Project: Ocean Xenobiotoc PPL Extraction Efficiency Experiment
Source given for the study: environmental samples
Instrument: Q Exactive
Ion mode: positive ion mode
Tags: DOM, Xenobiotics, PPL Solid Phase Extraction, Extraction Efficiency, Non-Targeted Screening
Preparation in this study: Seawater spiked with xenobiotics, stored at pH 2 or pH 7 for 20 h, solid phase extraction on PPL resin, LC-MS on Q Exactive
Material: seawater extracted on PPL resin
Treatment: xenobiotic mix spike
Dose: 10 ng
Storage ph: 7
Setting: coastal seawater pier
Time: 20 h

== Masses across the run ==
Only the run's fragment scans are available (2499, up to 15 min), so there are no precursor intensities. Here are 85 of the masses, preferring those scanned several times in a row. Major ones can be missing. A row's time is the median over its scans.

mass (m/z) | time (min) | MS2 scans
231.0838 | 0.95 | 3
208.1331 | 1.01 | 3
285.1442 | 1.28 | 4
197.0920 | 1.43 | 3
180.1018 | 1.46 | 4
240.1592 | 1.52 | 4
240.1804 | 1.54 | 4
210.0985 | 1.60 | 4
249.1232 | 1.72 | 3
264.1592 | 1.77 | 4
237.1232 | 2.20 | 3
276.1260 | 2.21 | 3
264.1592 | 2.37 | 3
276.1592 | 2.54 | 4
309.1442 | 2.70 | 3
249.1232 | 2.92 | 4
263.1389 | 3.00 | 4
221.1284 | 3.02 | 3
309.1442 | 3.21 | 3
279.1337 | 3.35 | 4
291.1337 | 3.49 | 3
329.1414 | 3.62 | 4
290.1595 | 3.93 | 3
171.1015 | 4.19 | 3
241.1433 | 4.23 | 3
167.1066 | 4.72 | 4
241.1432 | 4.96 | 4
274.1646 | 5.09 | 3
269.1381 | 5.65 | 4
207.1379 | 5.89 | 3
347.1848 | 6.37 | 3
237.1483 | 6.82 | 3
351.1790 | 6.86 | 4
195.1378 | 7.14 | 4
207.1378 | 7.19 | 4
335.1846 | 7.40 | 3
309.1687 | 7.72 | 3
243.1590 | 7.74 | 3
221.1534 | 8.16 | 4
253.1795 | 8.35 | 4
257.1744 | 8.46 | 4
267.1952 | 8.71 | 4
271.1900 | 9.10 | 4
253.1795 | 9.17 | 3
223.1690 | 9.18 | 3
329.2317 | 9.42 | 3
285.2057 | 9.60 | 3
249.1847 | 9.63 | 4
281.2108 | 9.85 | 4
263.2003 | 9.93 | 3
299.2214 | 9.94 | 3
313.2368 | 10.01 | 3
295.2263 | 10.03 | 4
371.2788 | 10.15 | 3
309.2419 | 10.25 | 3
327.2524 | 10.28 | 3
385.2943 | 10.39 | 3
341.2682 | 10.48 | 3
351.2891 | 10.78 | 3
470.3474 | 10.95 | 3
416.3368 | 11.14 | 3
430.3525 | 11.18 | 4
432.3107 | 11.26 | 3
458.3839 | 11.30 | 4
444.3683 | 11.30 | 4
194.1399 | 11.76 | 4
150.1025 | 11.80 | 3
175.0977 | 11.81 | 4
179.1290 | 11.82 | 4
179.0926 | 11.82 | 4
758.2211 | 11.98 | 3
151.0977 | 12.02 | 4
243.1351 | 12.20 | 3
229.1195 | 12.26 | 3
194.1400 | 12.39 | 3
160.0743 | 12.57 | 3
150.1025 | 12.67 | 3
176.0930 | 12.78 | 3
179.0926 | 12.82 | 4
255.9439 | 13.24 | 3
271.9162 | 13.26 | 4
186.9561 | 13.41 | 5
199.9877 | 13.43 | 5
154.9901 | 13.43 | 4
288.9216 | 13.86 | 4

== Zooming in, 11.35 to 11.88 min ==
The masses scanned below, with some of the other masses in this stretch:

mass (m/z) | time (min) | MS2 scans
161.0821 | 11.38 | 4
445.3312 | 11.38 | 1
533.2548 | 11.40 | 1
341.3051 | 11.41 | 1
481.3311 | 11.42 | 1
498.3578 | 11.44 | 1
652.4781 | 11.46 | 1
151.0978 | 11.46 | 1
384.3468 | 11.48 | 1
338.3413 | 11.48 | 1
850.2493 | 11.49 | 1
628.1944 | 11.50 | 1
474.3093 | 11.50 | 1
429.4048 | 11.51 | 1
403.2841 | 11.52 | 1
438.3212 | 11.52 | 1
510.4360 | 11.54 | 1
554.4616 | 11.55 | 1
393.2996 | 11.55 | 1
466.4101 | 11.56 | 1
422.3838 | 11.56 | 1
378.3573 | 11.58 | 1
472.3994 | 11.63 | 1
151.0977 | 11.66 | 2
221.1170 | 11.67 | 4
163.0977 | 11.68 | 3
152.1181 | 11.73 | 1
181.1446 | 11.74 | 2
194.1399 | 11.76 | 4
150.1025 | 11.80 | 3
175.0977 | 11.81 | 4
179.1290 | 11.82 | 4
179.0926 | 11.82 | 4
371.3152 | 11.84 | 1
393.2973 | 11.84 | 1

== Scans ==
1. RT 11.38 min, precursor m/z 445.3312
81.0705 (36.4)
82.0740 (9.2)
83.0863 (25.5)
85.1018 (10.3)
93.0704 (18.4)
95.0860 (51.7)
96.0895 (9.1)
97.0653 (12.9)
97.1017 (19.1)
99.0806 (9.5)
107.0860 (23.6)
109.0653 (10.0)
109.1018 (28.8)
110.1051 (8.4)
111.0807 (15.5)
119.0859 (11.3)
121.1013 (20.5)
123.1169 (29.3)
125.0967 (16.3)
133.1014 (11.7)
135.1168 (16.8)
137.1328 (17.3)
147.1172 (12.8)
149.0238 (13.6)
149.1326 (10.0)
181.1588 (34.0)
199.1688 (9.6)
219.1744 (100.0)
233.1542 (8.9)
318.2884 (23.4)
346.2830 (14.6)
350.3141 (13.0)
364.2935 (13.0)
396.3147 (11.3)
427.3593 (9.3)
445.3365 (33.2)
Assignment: Best ion formula, uncertain: C28H45O4+. Estimated probability 0.58.
Peak formulas, by exact mass: 81.0705 C6H9+ | 83.0863 C6H11+ | 85.1018 C6H13+ | 93.0704 C7H9+ | 95.0860 C7H11+ | 97.0653 C6H9O+ | 97.1017 C7H13+ | 99.0806 C6H11O+ | 107.0860 C8H11+ | 109.0653 C7H9O+ | 109.1018 C8H13+ | 111.0807 C7H11O+ | 119.0859 C9H11+ | 123.1169 C9H15+ | 125.0967 C8H13O+ | 135.1168 C10H15+ | 137.1328 C10H17+ | 147.1172 C11H15+ | 149.0238 C8H5O3+ | 149.1326 C11H17+ | 181.1588 C12H21O+ | 199.1688 C12H23O2+ | 219.1744 C15H23O+ | 233.1542 C15H21O2+ | 445.3365 C28H45O4+ precursor

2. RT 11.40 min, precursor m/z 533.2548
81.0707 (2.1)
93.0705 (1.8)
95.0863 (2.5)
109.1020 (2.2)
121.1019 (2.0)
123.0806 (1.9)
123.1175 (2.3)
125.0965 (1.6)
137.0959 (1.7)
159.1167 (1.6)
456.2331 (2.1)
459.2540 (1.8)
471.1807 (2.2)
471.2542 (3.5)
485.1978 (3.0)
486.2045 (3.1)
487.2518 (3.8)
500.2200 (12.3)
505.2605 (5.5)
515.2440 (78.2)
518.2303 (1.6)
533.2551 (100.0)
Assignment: C33H33N4O3+; most likely C33H32N4O3 as [M+H]+. No structure assigned. Estimated probability 0.78. Likely class: Tetrapyrroles and derivatives.
Peak formulas, by exact mass: 471.2542 C32H31N4+ (loss of CH2O3) | 505.2605 C32H33N4O2+ (loss of CO) | 515.2440 C33H31N4O2+ (loss of H2O) | 533.2551 C33H33N4O3+ precursor

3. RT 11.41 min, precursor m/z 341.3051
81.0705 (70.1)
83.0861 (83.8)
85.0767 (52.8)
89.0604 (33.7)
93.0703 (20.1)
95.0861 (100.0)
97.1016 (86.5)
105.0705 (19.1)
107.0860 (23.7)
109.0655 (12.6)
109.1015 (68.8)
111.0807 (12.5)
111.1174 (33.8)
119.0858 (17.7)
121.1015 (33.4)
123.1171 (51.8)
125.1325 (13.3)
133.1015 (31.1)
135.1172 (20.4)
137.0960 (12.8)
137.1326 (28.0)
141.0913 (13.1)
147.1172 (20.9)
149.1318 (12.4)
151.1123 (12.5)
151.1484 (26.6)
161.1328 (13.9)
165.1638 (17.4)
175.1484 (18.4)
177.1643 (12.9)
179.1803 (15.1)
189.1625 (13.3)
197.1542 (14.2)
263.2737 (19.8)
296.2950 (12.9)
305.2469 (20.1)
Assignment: Best ion formula, uncertain: C21H41O3+. A better scan would help confirm this. Estimated probability 0.70.
Peak formulas, by exact mass: 81.0705 C6H9+ | 83.0861 C6H11+ | 93.0703 C7H9+ | 95.0861 C7H11+ | 97.1016 C7H13+ | 105.0705 C8H9+ | 107.0860 C8H11+ | 109.0655 C7H9O+ | 109.1015 C8H13+ | 111.0807 C7H11O+ | 111.1174 C8H15+ | 119.0858 C9H11+ | 123.1171 C9H15+ | 125.1325 C9H17+ | 135.1172 C10H15+ | 137.0960 C9H13O+ | 137.1326 C10H17+ | 141.0913 C8H13O2+ | 147.1172 C11H15+ | 149.1318 C11H17+ | 151.1123 C10H15O+ | 151.1484 C11H19+ | 161.1328 C12H17+ | 165.1638 C12H21+ | 175.1484 C13H19+ | 177.1643 C13H21+ | 179.1803 C13H23+ | 197.1542 C12H21O2+ | 263.2737 C19H35+ (loss of C2H6O3)

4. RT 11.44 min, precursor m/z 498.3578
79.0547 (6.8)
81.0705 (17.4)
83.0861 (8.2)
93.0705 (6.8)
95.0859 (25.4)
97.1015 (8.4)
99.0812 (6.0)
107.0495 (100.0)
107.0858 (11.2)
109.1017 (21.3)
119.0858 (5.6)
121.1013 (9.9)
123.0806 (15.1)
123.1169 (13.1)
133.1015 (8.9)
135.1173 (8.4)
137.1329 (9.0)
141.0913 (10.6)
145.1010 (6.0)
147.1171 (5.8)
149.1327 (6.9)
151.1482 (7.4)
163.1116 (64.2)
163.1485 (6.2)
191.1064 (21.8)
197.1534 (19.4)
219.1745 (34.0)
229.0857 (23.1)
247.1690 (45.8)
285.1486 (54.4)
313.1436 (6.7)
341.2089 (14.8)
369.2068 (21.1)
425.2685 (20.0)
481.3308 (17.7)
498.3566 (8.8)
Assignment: C31H48NO4+; most likely C31H44O4 as [M+NH4]+. No structure assigned. Estimated probability 0.97.
Peak formulas, by exact mass: 79.0547 C6H7+ | 81.0705 C6H9+ | 83.0861 C6H11+ | 93.0705 C7H9+ | 95.0859 C7H11+ | 97.1015 C7H13+ | 99.0812 C6H11O+ | 107.0495 C7H7O+ | 107.0858 C8H11+ | 109.1017 C8H13+ | 119.0858 C9H11+ | 123.1169 C9H15+ | 135.1173 C10H15+ | 137.1329 C10H17+ | 141.0913 C8H13O2+ | 145.1010 C11H13+ | 147.1171 C11H15+ | 149.1327 C11H17+ | 151.1482 C11H19+ | 163.1116 C11H15O+ | 163.1485 C12H19+ | 191.1064 C12H15O2+ | 197.1534 C12H21O2+ | 219.1745 C15H23O+ | 229.0857 C14H13O3+ | 247.1690 C16H23O2+ | 285.1486 C18H21O3+ | 313.1436 C19H21O4+ | 369.2068 C23H29O4+ | 425.2685 C27H37O4+ (loss of C4H11N) | 481.3308 C31H45O4+ (loss of NH3) | 498.3566 C31H48NO4+ precursor

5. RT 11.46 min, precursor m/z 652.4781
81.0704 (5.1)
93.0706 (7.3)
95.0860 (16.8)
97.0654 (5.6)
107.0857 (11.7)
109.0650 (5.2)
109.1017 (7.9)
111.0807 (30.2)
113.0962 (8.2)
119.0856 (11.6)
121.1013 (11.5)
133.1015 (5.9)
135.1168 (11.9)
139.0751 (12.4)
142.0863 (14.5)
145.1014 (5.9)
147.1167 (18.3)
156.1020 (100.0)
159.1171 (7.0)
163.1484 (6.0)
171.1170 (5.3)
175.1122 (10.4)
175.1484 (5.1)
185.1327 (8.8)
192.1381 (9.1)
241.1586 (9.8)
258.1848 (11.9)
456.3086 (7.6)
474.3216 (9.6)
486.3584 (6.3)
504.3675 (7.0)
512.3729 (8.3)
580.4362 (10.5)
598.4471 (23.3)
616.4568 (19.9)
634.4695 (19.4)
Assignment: Ion formula C37H66NO8+; adduct and structure open. Estimated probability 0.97.
Peak formulas, by exact mass: 81.0704 C6H9+ | 93.0706 C7H9+ | 95.0860 C7H11+ | 97.0654 C6H9O+ | 107.0857 C8H11+ | 109.0650 C7H9O+ | 109.1017 C8H13+ | 111.0807 C7H11O+ | 113.0962 C7H13O+ | 119.0856 C9H11+ | 135.1168 C10H15+ | 139.0751 C8H11O2+ | 142.0863 C7H12NO2+ | 145.1014 C11H13+ | 147.1167 C11H15+ | 156.1020 C8H14NO2+ | 159.1171 C12H15+ | 163.1484 C12H19+ | 171.1170 C13H15+ | 175.1122 C12H15O+ | 175.1484 C13H19+ | 185.1327 C14H17+ | 192.1381 C12H18NO+ | 241.1586 C17H21O+ | 258.1848 C17H24NO+ | 580.4362 C37H58NO4+ | 598.4471 C37H60NO5+ (loss of 3 H2O) | 616.4568 C37H62NO6+ (loss of 2 H2O) | 634.4695 C37H64NO7+ (loss of H2O)

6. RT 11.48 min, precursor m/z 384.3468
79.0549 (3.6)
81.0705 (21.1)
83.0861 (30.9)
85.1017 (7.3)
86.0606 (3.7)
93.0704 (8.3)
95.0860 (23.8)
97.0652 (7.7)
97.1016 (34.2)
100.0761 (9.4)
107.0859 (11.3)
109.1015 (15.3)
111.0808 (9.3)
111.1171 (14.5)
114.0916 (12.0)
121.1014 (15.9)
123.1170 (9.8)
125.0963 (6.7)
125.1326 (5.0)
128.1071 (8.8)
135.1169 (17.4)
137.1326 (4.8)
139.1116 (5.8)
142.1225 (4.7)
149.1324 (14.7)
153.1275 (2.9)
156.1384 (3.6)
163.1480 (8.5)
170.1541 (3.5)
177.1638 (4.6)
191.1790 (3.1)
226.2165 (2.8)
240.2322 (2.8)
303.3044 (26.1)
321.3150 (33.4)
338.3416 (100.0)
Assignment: C23H46NO3+; most likely C23H45NO3 as [M+H]+. No structure assigned. Estimated probability 0.98.
Candidates for C23H45NO3 [M+H]+, with the chance of each: 23-amino-23-oxotricosanoic acid, NC(=O)CCCCCCCCCCCCCCCCCCCCCC(=O)O, p=0.14 | something else, p=0.86
Peak formulas, by exact mass: 81.0705 C6H9+ | 83.0861 C6H11+ | 85.1017 C6H13+ | 93.0704 C7H9+ | 95.0860 C7H11+ | 97.0652 C6H9O+ | 97.1016 C7H13+ | 100.0761 C5H10NO+ | 107.0859 C8H11+ | 109.1015 C8H13+ | 111.0808 C7H11O+ | 111.1171 C8H15+ | 114.0916 C6H12NO+ | 123.1170 C9H15+ | 125.0963 C8H13O+ | 125.1326 C9H17+ | 128.1071 C7H14NO+ | 135.1169 C10H15+ | 137.1326 C10H17+ | 139.1116 C9H15O+ | 142.1225 C8H16NO+ | 149.1324 C11H17+ | 163.1480 C12H19+ | 177.1638 C13H21+ | 303.3044 C22H39+ | 321.3150 C22H41O+ (loss of CH5NO2) | 338.3416 C22H44NO+ (loss of CH2O2)

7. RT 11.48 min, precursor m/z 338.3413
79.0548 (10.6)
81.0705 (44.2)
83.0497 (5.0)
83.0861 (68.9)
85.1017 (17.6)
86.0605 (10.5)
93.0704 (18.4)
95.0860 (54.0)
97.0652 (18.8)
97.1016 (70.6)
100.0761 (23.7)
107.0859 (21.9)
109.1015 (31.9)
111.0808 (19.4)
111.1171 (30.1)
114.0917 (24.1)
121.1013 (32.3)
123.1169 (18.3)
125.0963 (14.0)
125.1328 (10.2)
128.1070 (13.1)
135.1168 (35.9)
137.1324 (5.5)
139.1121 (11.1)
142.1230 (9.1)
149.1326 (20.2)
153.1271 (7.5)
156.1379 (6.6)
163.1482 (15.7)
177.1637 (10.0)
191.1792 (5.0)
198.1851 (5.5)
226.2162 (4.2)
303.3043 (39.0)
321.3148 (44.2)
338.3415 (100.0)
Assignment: Ion formula C22H44NO+; adduct and structure open. Estimated probability 1.00. Likely class: Fatty Acyls.
Peak formulas, by exact mass: 79.0548 C6H7+ | 81.0705 C6H9+ | 83.0497 C5H7O+ | 83.0861 C6H11+ | 85.1017 C6H13+ | 86.0605 C4H8NO+ | 93.0704 C7H9+ | 95.0860 C7H11+ | 97.0652 C6H9O+ | 97.1016 C7H13+ | 100.0761 C5H10NO+ | 107.0859 C8H11+ | 109.1015 C8H13+ | 111.0808 C7H11O+ | 111.1171 C8H15+ | 114.0917 C6H12NO+ | 123.1169 C9H15+ | 125.0963 C8H13O+ | 125.1328 C9H17+ | 128.1070 C7H14NO+ | 135.1168 C10H15+ | 137.1324 C10H17+ | 139.1121 C9H15O+ | 142.1230 C8H16NO+ | 149.1326 C11H17+ | 153.1271 C10H17O+ | 156.1379 C9H18NO+ | 163.1482 C12H19+ | 177.1637 C13H21+ | 198.1851 C12H24NO+ | 226.2162 C14H28NO+ | 303.3043 C22H39+ (loss of H2O + NH3) | 338.3415 C22H44NO+ precursor

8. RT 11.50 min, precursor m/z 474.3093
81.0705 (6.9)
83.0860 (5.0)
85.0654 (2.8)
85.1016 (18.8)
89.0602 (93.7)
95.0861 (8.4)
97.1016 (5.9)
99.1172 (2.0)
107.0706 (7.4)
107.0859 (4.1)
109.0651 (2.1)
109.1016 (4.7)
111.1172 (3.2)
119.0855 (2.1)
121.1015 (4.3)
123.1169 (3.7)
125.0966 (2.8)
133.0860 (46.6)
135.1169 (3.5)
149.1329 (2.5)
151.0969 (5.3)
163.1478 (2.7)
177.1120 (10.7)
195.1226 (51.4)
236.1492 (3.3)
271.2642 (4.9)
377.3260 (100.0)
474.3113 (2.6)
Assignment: [M+NH4]+ of C21H44O8S; a weak lead is CCCCCCCCCCCCCOCCOCCOCCOCCOS(=O)(=O)O or something close to it. Estimated probability 0.62. Likely class: Organic sulfuric acids and derivatives.
Peak formulas, by exact mass: 81.0705 C6H9+ | 83.0860 C6H11+ | 85.1016 C6H13+ | 89.0602 C4H9O2+ | 95.0861 C7H11+ | 97.1016 C7H13+ | 107.0706 C4H11O3+ | 107.0859 C8H11+ | 109.1016 C8H13+ | 151.0969 C6H15O4+ | 177.1120 C8H17O4+ | 195.1226 C8H19O5+ | 271.2642 C17H35O2+ | 377.3260 C21H45O5+ (loss of H3NO3S) | 474.3113 C21H48NO8S+ precursor

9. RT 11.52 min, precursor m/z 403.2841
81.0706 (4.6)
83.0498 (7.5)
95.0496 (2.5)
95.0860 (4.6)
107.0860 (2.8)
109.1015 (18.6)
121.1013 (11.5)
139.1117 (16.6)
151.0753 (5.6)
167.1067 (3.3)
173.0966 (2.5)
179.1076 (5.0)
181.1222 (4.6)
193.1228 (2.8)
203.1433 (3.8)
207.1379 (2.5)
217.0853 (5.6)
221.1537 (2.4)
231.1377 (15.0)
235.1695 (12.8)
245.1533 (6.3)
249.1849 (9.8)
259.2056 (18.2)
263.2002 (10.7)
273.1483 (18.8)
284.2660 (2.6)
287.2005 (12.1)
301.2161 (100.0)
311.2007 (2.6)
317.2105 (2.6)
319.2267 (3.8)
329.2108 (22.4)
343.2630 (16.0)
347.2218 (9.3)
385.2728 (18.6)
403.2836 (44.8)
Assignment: Ion formula C25H39O4+; adduct and structure open. Estimated probability 0.94.
Peak formulas, by exact mass: 81.0706 C6H9+ | 83.0498 C5H7O+ | 95.0860 C7H11+ | 109.1015 C8H13+ | 139.1117 C9H15O+ | 151.0753 C9H11O2+ | 179.1076 C11H15O2+ | 181.1222 C11H17O2+ | 231.1377 C15H19O2+ | 235.1695 C15H23O2+ | 245.1533 C16H21O2+ | 249.1849 C16H25O2+ | 259.2056 C18H27O+ | 263.2002 C17H27O2+ | 273.1483 C17H21O3+ | 287.2005 C19H27O2+ | 301.2161 C20H29O2+ | 329.2108 C21H29O3+ (loss of C4H10O) | 343.2630 C23H35O2+ (loss of C2H4O2) | 347.2218 C21H31O4+ (loss of C4H8) | 403.2836 C25H39O4+ precursor

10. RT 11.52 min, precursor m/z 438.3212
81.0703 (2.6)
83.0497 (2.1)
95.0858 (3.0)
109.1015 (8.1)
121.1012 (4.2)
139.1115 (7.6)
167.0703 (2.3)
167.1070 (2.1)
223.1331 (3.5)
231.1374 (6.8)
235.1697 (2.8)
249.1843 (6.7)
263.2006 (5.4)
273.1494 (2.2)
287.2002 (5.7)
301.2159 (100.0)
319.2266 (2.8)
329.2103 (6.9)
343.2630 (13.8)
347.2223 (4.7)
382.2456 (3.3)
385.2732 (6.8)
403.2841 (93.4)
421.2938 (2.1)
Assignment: Best ion formula, uncertain: C25H44NO5+. Estimated probability 0.83.
Peak formulas, by exact mass: 109.1015 C8H13+ | 139.1115 C9H15O+ | 263.2006 C17H27O2+ | 343.2630 C23H35O2+ | 403.2841 C25H39O4+ (loss of H2O + NH3)

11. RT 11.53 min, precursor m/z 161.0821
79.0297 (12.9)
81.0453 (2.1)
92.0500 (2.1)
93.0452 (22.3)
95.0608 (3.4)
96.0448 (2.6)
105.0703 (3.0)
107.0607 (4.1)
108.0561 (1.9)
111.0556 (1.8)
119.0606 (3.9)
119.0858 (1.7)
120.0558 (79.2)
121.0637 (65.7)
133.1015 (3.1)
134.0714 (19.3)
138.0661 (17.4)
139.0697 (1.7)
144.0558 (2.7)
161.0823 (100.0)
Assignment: Ion formula C8H9N4+; adduct and structure open. Estimated probability 1.00.
Peak formulas, by exact mass: 79.0297 C4H3N2+ (loss of C4H6N2) | 93.0452 C5H5N2+ (loss of C3H4N2) | 95.0608 C5H7N2+ (loss of C3H2N2) | 107.0607 C6H7N2+ (loss of C2H2N2) | 119.0606 C7H7N2+ (loss of CH2N2) | 120.0558 C6H6N3+ (loss of C2H3N) | 121.0637 C6H7N3+• | 134.0714 C7H8N3+ (loss of HCN) | 161.0823 C8H9N4+ precursor

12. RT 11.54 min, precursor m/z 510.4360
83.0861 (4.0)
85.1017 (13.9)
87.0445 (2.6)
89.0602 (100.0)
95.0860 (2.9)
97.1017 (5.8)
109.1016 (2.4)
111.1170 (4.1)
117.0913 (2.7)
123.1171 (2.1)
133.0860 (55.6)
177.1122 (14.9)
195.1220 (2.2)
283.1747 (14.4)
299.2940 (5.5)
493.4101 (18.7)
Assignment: C27H60NO7+; most likely C27H56O7 as [M+NH4]+. No structure assigned. Estimated probability 0.98. Likely class: Organooxygen compounds.
Candidates for C27H56O7 [M+NH4]+, with the chance of each: CCCCCCCCCCCCCCCOCCOCCOCCOCCOCCOCCO, p=0.50 | something else, p=0.50
Peak formulas, by exact mass: 85.1017 C6H13+ | 97.1017 C7H13+ | 111.1170 C8H15+ | 283.1747 C12H27O7+ | 493.4101 C27H57O7+ (loss of NH3)

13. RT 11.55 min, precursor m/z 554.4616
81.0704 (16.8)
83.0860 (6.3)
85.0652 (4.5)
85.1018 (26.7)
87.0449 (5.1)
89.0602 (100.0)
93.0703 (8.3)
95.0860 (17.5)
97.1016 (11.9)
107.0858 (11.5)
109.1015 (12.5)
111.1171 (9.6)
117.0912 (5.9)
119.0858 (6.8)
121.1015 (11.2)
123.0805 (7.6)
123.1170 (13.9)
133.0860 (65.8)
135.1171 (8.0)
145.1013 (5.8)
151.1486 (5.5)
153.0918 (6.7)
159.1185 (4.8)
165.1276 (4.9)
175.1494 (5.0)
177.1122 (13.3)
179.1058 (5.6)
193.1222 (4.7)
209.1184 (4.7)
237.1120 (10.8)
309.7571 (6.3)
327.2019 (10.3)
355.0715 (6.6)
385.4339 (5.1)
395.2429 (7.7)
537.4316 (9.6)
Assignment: C29H64NO8+; most likely C29H60O8 as [M+NH4]+. No structure assigned. Estimated probability 0.94.
Candidates for C29H60O8 [M+NH4]+, with the chance of each: CCCCCCCCCCCCCCCOCCOCCOCCOCCOCCOCCOCCO, p=0.41 | CC(C)CCCC(C)CCCC(C)CCOCCOCCOCCOCCOCCOCCOCCO, p=0.04 | something else, p=0.55
Peak formulas, by exact mass: 81.0704 C6H9+ | 83.0860 C6H11+ | 85.0652 C5H9O+ | 85.1018 C6H13+ | 87.0449 C4H7O2+ | 93.0703 C7H9+ | 95.0860 C7H11+ | 97.1016 C7H13+ | 107.0858 C8H11+ | 109.1015 C8H13+ | 111.1171 C8H15+ | 117.0912 C6H13O2+ | 119.0858 C9H11+ | 123.1170 C9H15+ | 135.1171 C10H15+ | 145.1013 C11H13+ | 151.1486 C11H19+ | 153.0918 C9H13O2+ | 165.1276 C11H17O+ | 175.1494 C13H19+ | 193.1222 C12H17O2+ | 209.1184 C12H17O3+ | 327.2019 C14H31O8+

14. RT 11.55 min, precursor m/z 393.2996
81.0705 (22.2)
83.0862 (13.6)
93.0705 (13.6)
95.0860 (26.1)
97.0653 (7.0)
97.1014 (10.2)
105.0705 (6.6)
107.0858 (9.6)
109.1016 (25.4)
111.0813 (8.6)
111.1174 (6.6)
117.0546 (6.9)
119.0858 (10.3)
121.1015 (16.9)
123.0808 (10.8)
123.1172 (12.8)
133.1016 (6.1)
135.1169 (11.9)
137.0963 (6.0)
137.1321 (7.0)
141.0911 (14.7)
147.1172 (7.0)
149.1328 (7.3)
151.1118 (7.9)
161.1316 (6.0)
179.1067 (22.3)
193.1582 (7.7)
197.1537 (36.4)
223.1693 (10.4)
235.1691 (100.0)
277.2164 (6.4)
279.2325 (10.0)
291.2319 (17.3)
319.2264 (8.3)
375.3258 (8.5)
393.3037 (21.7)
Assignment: Best ion formula, uncertain: C24H41O4+. Estimated probability 0.90.
Peak formulas, by exact mass: 81.0705 C6H9+ | 83.0862 C6H11+ | 93.0705 C7H9+ | 95.0860 C7H11+ | 97.0653 C6H9O+ | 97.1014 C7H13+ | 105.0705 C8H9+ | 107.0858 C8H11+ | 109.1016 C8H13+ | 111.0813 C7H11O+ | 111.1174 C8H15+ | 117.0546 C5H9O3+ | 119.0858 C9H11+ | 123.1172 C9H15+ | 135.1169 C10H15+ | 137.0963 C9H13O+ | 137.1321 C10H17+ | 141.0911 C8H13O2+ | 147.1172 C11H15+ | 149.1328 C11H17+ | 151.1118 C10H15O+ | 179.1067 C11H15O2+ | 193.1582 C13H21O+ | 197.1537 C12H21O2+ | 223.1693 C14H23O2+ | 235.1691 C15H23O2+ | 277.2164 C18H29O2+ | 279.2325 C18H31O2+ | 291.2319 C19H31O2+ | 393.3037 C24H41O4+ precursor

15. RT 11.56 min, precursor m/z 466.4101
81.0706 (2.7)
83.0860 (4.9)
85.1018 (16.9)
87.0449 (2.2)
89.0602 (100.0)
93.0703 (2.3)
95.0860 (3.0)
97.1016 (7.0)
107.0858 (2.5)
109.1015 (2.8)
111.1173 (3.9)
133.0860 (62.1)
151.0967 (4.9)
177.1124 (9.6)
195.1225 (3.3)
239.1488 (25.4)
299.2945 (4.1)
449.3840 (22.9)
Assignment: [M+NH4]+ of C25H52O6; a weak lead is CCCCCCCCCCCCCCCOCCOCCOCCOCCOCCO or something close to it. Estimated probability 0.53. Likely class: Organooxygen compounds.
Peak formulas, by exact mass: 83.0860 C6H11+ | 85.1018 C6H13+ | 97.1016 C7H13+ | 151.0967 C6H15O4+ | 239.1488 C10H23O6+ | 449.3840 C25H53O6+ (loss of NH3)

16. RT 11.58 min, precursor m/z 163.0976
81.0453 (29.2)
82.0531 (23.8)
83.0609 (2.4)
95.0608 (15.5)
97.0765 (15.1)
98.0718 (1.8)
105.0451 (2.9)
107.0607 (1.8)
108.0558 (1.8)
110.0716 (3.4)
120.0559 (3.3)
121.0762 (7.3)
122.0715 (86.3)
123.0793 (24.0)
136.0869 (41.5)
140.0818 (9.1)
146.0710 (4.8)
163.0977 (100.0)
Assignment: Ion formula C8H11N4+; adduct and structure open. Estimated probability 1.00.
Peak formulas, by exact mass: 81.0453 C4H5N2+ (loss of C4H6N2) | 95.0608 C5H7N2+ (loss of C3H4N2) | 97.0765 C5H9N2+ (loss of C3H2N2) | 121.0762 C7H9N2+ (loss of CH2N2) | 122.0715 C6H8N3+ (loss of C2H3N) | 136.0869 C7H10N3+ (loss of HCN) | 146.0710 C8H8N3+ (loss of NH3) | 163.0977 C8H11N4+ precursor

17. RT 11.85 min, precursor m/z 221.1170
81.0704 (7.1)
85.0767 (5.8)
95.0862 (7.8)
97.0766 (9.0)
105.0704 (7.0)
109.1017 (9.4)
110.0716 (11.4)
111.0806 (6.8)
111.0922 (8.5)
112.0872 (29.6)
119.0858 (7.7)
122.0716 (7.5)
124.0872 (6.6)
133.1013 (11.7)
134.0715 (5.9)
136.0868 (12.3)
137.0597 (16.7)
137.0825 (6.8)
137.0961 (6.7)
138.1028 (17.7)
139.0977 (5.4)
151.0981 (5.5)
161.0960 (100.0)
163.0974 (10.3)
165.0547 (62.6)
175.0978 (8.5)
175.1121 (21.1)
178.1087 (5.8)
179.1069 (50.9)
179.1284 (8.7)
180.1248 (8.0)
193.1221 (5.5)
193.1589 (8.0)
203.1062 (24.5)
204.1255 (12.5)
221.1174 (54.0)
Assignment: C13H17O3+; most likely C13H16O3 as [M+H]+. No structure assigned. Estimated probability 0.75.
Candidates for C13H16O3 [M+H]+, with the chance of each: CC(=O)C=CC12OC1(C)C=CC(=O)C2(C)C, p=0.14 | 7-tert-butyl-1-oxaspiro[4.5]deca-6,9-diene-2,8-dione, CC(C)(C)C1=CC2(C=CC1=O)CCC(=O)O2, p=0.05 | something else, p=0.81
Peak formulas, by exact mass: 81.0704 C6H9+ | 95.0862 C7H11+ | 105.0704 C8H9+ | 109.1017 C8H13+ | 111.0806 C7H11O+ | 119.0858 C9H11+ | 137.0597 C8H9O2+ (loss of C5H8O) | 137.0961 C9H13O+ (loss of C4H4O2) | 161.0960 C11H13O+ (loss of C2H4O2) | 165.0547 C9H9O3+ (loss of C4H8) | 175.1121 C12H15O+ (loss of CH2O2) | 179.1069 C11H15O2+ (loss of C2H2O) | 193.1221 C12H17O2+ (loss of CO) | 203.1062 C13H15O2+ (loss of H2O) | 221.1174 C13H17O3+ precursor

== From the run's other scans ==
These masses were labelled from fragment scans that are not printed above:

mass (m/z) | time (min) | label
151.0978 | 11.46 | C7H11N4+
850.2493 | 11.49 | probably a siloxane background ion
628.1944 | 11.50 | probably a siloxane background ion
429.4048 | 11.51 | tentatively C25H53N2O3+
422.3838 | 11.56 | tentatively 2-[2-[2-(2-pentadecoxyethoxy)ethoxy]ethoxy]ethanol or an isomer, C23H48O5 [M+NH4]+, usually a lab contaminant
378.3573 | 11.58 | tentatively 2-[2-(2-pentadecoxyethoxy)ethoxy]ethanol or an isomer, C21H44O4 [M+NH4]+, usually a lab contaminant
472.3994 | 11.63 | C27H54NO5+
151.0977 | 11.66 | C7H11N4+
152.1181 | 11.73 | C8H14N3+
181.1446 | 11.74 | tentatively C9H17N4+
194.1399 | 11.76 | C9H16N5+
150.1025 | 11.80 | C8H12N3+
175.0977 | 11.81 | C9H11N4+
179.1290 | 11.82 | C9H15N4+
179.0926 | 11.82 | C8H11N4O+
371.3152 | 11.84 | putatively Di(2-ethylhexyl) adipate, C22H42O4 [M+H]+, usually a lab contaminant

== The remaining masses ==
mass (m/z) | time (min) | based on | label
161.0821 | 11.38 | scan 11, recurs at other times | C8H9N4+ (perhaps background, or a peak's tail)
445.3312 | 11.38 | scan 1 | tentatively C28H45O4+
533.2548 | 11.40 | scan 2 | probably C33H32N4O3 [M+H]+
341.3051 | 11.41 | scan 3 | tentatively C21H41O3+
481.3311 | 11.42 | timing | probably [M+H]+ of the molecule that gives 498.3578 (C31H44O4)
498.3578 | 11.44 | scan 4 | probably C31H44O4 [M+NH4]+
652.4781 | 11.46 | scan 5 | C37H66NO8+
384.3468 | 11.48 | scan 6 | probably C23H45NO3 [M+H]+
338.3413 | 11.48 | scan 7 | C22H44NO+
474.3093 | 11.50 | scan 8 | tentatively CCCCCCCCCCCCCOCCOCCOCCOCCOS(=O)(=O)O or an isomer, C21H44O8S [M+NH4]+, usually a lab contaminant
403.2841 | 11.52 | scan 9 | C25H39O4+
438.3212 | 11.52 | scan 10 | tentatively C25H44NO5+
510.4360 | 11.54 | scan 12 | probably C27H56O7 [M+NH4]+, in a PEG-type series, so probably a contaminant
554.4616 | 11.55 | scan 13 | probably C29H60O8 [M+NH4]+, in a PEG-type series, so probably a contaminant
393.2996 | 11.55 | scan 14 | tentatively C24H41O4+
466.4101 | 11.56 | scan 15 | tentatively CCCCCCCCCCCCCCCOCCOCCOCCOCCOCCO or an isomer, C25H52O6 [M+NH4]+, usually a lab contaminant
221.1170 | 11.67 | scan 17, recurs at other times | probably C13H16O3 [M+H]+ (perhaps background, or a peak's tail)
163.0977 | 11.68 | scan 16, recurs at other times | C8H11N4+ (perhaps background, or a peak's tail)
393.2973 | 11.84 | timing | probably [M+Na]+ of the molecule that gives 371.3152 (putatively Di(2-ethylhexyl) adipate), usually a lab contaminant

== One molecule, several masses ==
- At 11.44 min, 2 masses probably come from one molecule, C31H44O4: 498.3578 [M+NH4]+ and 481.3311 [M+H]+.
- At 11.84 min, 2 masses probably come from one molecule, putatively Di(2-ethylhexyl) adipate (C22H42O4), usually a lab contaminant: 371.3152 [M+H]+ and 393.2973 [M+Na]+.